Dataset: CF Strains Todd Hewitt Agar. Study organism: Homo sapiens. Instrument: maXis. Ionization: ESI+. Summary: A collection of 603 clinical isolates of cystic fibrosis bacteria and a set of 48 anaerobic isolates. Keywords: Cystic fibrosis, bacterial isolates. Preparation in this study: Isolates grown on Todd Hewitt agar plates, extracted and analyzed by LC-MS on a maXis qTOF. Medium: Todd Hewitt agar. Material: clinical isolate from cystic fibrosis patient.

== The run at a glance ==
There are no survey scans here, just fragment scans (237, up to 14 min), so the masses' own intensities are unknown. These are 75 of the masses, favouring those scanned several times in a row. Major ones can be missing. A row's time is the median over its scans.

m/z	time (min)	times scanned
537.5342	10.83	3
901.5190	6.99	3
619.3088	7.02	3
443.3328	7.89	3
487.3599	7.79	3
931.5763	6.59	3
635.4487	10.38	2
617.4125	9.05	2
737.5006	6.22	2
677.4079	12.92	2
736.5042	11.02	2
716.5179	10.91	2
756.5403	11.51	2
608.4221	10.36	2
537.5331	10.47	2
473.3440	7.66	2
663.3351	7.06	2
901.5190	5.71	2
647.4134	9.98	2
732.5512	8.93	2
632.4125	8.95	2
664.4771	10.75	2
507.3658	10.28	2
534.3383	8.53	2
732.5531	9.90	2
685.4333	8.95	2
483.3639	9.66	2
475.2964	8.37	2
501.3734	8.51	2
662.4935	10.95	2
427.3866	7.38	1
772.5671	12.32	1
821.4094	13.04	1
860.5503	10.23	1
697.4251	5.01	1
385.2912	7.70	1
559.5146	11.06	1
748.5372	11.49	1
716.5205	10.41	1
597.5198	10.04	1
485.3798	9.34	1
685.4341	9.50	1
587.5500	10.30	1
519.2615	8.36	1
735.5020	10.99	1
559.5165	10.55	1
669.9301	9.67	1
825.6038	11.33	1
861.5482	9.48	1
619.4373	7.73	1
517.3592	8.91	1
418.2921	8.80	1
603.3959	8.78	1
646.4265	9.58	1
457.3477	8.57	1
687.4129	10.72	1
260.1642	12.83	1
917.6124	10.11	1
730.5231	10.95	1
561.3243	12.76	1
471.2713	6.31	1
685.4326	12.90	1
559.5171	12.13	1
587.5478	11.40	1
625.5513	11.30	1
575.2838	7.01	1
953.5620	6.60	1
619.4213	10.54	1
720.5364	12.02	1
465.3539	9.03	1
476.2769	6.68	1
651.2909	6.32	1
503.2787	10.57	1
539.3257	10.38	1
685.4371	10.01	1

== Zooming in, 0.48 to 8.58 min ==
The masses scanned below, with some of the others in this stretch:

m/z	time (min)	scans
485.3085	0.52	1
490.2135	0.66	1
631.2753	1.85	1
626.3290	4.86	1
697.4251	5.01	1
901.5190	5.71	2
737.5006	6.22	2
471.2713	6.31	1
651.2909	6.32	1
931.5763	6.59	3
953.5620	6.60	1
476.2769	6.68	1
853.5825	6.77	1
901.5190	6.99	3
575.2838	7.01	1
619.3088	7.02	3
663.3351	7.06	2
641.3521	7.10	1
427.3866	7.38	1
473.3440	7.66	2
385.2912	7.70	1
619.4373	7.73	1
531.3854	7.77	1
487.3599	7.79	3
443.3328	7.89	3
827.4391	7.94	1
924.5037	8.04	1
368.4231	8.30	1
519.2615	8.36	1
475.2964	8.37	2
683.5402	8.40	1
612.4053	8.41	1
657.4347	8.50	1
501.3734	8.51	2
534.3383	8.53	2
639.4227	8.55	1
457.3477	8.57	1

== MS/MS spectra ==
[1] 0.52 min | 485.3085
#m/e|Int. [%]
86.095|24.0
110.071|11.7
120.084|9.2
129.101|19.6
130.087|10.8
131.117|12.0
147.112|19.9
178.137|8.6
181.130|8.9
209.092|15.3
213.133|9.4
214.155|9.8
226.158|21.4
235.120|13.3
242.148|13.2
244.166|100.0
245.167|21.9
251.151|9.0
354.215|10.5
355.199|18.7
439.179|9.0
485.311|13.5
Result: Fragments with one fitting formula: 147.112 C6H15N2O2+, 130.087 C6H12NO2+, 86.095 C5H12N+.

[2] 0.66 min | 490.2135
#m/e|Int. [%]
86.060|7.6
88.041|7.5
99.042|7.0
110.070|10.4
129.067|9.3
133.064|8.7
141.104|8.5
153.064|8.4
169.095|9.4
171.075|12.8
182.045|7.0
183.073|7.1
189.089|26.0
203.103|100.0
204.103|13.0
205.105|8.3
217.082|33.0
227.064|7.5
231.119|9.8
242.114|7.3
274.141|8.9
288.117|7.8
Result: Fragments with one fitting formula: 86.060 C4H8NO+.

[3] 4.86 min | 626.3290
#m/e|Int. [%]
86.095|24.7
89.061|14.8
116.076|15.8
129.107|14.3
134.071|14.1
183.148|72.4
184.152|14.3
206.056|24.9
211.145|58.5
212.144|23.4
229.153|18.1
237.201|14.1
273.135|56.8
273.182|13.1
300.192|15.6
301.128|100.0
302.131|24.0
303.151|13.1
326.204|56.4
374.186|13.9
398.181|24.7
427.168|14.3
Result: C31H44N7O7+; most likely C31H43N7O7 as [M+H]+. No structure assigned. A better scan would help confirm this. (p = 0.77).
Fragment ions:
- m/z 86.095 C5H12N+
- m/z 134.071 C7H8N3+
- m/z 183.148 C10H19N2O+
- m/z 211.145 C11H19N2O2+
- m/z 237.201 C8H25N6O2+
- m/z 303.151 C20H19N2O+
- m/z 398.181 C20H24N5O4+
- m/z 427.168 C20H23N6O5+

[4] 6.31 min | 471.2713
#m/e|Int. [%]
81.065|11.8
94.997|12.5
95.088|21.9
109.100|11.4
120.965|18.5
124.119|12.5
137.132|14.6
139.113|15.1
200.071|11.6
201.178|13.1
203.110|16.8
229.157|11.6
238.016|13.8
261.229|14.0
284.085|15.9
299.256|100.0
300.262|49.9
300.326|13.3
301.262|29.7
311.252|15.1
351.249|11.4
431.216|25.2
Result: A weak lead: LPG 15:0, C21H43O9P, [M+H]+.

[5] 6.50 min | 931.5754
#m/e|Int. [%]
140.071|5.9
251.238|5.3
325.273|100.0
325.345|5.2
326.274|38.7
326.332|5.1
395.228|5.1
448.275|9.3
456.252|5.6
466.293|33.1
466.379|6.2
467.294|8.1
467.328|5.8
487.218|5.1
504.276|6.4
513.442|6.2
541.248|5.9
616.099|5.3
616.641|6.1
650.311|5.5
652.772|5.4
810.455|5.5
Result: A weak lead: LPE 17:1, C22H44NO7P, [2M+H]+. Another ion of the same compound would help confirm this. (p = 0.64).
Fragment ions:
- m/z 140.071 C7H10NO2+
- m/z 251.238 C17H31O+
- m/z 325.345 C22H45O+
- m/z 616.641 C42H82NO+

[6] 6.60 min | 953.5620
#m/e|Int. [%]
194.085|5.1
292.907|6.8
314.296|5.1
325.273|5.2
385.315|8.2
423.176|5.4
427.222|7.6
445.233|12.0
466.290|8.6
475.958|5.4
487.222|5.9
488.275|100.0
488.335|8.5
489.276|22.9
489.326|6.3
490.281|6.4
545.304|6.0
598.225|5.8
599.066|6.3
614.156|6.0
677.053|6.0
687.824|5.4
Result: Appears at about the same time as scan 5, and the two masses fit one molecule, C22H44NO7P, as [2M+H]+ there and [2M+Na]+ here. A weak lead: LPE 17:1, C22H44NO7P, [2M+Na]+. Another ion of the same compound would help confirm this. (p = 0.54)

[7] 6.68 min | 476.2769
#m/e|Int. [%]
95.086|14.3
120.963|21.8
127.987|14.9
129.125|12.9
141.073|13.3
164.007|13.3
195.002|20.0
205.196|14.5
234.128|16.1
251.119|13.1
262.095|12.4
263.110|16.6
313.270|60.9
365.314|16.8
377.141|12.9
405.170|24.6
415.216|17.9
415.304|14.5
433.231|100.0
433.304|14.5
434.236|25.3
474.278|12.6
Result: A weak lead: LPE 16:0, C21H44NO7P, [M+Na]+.

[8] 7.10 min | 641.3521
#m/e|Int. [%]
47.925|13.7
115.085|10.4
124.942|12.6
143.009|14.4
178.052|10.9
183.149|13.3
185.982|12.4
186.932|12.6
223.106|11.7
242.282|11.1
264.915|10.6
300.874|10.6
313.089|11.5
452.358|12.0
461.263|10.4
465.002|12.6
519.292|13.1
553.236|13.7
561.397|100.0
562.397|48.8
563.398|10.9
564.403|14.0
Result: Neutral losses: SO3 to 561.397. Fragments with one fitting formula: 115.085 C5H11N2O+.

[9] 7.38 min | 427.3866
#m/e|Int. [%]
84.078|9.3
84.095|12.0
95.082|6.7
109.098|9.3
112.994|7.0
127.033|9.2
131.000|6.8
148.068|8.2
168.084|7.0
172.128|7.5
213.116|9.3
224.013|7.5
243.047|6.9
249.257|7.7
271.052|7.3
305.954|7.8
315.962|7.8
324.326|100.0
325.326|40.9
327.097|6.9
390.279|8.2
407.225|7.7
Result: C25H51N2O3+; most likely C25H50N2O3 as [M+H]+. No structure assigned. A better scan would help confirm this. (p = 0.87).
Fragment ions:
- m/z 249.257 C18H33+
- m/z 324.326 C21H42NO+
Chance of each structure for C25H50N2O3 [M+H]+:
- carboxymethyl-dimethyl-[3-(octadecanoylamino)propyl]azanium, CCCCCCCCCCCCCCCCCC(=O)NCCC[N+](C)(C)CC(=O)[O-] (32%)
- CC(C)CCCCCCCCCCCCCCC(=O)NCCC[N+](C)(C)CC(=O)[O-] (6%)
- not listed (62%)

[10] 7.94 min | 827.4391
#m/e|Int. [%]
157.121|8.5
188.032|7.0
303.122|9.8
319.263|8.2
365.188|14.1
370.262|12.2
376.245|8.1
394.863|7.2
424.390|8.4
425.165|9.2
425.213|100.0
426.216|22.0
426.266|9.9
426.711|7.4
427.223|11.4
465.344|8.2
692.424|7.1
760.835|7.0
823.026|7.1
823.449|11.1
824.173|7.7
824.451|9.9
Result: Tentative composition C40H68NaO16+. A better scan would help confirm this. (p = 0.78).
Fragment ions:
- m/z 157.121 C9H17O2+
- m/z 303.122 C17H19O5+
- m/z 319.263 C21H35O2+
- m/z 465.344 C24H49O8+

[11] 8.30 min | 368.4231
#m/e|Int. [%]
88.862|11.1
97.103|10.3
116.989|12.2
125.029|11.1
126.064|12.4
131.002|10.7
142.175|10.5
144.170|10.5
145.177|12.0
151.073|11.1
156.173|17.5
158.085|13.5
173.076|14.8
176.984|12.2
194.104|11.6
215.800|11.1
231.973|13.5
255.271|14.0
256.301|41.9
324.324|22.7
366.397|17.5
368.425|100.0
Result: C25H54N+; most likely C25H54N as [M]+. No structure assigned. Much of the strong signal is not assigned to this ion.

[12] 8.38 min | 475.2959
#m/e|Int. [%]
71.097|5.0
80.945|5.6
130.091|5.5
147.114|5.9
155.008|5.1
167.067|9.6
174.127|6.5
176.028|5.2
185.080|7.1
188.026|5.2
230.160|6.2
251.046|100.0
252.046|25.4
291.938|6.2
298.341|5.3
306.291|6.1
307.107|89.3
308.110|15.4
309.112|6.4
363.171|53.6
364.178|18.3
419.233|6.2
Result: Tentatively bis(2,4-ditert-butylphenyl) hydrogen phosphate, CC(C)(C)c1ccc(OP(=O)(O)Oc2ccc(C(C)(C)C)cc2C(C)(C)C)c(C(C)(C)C)c1 (C28H43O4P, [M+H]+). (p = 0.67). Likely class: Organic phosphoric acids and derivatives.
Fragment ions:
- m/z 251.046 C12H12O4P+
- m/z 307.107 C16H20O4P+
- m/z 363.171 C20H28O4P+
- m/z 419.233 C24H36O4P+ (C4H8 lost)
Chance of each structure for C28H43O4P [M+H]+:
- bis(2,4-ditert-butylphenyl) hydrogen phosphate, CC(C)(C)c1ccc(OP(=O)(O)Oc2ccc(C(C)(C)C)cc2C(C)(C)C)c(C(C)(C)C)c1 (67%)
- not listed (33%)

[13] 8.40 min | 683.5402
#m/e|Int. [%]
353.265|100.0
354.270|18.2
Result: Tentative composition C38H76NaO8+. A better scan would help confirm this. (p = 0.82)

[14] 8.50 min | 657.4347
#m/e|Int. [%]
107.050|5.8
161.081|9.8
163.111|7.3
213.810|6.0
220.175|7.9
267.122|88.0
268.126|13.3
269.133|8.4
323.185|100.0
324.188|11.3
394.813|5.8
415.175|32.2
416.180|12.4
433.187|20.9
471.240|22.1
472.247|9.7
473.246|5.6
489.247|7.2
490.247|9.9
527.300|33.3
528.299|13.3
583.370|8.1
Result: Tentatively CC(C)(C)c1cc(CCC(=O)OCC(CO)(CO)COC(=O)CCc2cc(C(C)(C)C)c(O)c(C(C)(C)C)c2)cc(C(C)(C)C)c1O (C39H60O8, [M+H]+). (p = 0.62).
Fragment ions:
- m/z 107.050 C7H7O+
- m/z 161.081 C7H13O4+
- m/z 163.111 C11H15O+
- m/z 267.122 C14H19O5+
- m/z 269.133 C21H17+
- m/z 323.185 C18H27O5+
- m/z 415.175 C23H27O7+
- m/z 433.187 C23H29O8+
- m/z 471.240 C27H35O7+
- m/z 489.247 C27H37O8+
- m/z 527.300 C31H43O7+
Chance of each structure for C39H60O8 [M+H]+:
- CC(C)(C)c1cc(CCC(=O)OCC(CO)(CO)COC(=O)CCc2cc(C(C)(C)C)c(O)c(C(C)(C)C)c2)cc(C(C)(C)C)c1O (62%)
- CC(C)(C)c1cc(CCC(=O)OCC(C)(COC(=O)CCc2cc(C(C)(C)C)c(O)c(C(C)(C)C)c2)C(O)O)cc(C(C)(C)C)c1O (7%)
- not listed (31%)

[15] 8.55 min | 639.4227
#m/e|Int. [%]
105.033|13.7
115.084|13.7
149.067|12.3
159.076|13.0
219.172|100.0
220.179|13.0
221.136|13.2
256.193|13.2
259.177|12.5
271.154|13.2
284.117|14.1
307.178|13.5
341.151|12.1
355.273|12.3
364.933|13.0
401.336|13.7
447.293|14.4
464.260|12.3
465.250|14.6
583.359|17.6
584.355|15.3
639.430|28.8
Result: Tentative composition C39H59O7+. Another ion of the same compound would help confirm this.

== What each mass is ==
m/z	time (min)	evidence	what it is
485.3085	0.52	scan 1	not assigned
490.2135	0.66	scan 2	not assigned
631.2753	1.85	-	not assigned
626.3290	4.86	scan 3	probably C31H43N7O7 [M+H]+
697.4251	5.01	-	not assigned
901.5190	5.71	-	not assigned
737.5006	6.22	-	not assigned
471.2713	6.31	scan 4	tentatively LPG 15:0, C21H43O9P [M+H]+
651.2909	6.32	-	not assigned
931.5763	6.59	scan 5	tentatively LPE 17:1, C22H44NO7P [2M+H]+
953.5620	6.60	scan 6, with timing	probably [2M+Na]+ of the molecule that gives 931.5763 (tentatively LPE 17:1)
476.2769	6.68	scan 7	tentatively LPE 16:0, C21H44NO7P [M+Na]+
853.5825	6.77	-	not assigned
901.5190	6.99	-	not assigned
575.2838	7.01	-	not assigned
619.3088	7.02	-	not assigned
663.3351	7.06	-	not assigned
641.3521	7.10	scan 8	not assigned
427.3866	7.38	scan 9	probably C25H50N2O3 [M+H]+
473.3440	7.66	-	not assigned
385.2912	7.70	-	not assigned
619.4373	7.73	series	probably a PEG-type polymer or detergent, one of a series with steps of C2H4O
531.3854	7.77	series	probably a PEG-type polymer or detergent, one of a series with steps of C2H4O
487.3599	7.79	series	probably a PEG-type polymer or detergent, one of a series with steps of C2H4O
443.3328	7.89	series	probably a PEG-type polymer or detergent, one of a series with steps of C2H4O
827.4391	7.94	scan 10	tentatively C40H68NaO16+
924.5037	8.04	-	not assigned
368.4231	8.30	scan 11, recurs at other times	probably C25H54N [M]+ (the spectrum may be mixed) (perhaps background, or a peak's tail)
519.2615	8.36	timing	probably [M+2Na-H]+ of the molecule that gives 475.2964 (C28H43O4P), usually a lab contaminant
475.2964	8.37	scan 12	tentatively bis(2,4-ditert-butylphenyl) hydrogen phosphate, C28H43O4P [M+H]+, usually a lab contaminant
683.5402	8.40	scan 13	tentatively C38H76NaO8+
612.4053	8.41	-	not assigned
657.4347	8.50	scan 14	tentatively CC(C)(C)c1cc(CCC(=O)OCC(CO)(CO)COC(=O)CCc2cc(C(C)(C)C)c(O)c(C(C)(C)C)c2)cc(C(C)(C)C)c1O, C39H60O8 [M+H]+, usually a lab contaminant
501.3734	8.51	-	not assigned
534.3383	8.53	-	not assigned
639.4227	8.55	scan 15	tentatively C39H59O7+
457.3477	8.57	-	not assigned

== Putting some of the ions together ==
- At 6.59 min, 2 masses probably come from one molecule, tentatively LPE 17:1 (C22H44NO7P): 931.5763 [2M+H]+ and 953.5620 [2M+Na]+.
- At 8.37 min, 2 masses probably come from one molecule, tentatively bis(2,4-ditert-butylphenyl) hydrogen phosphate (C28H43O4P), usually a lab contaminant: 475.2964 [M+H]+ and 519.2615 [M+2Na-H]+.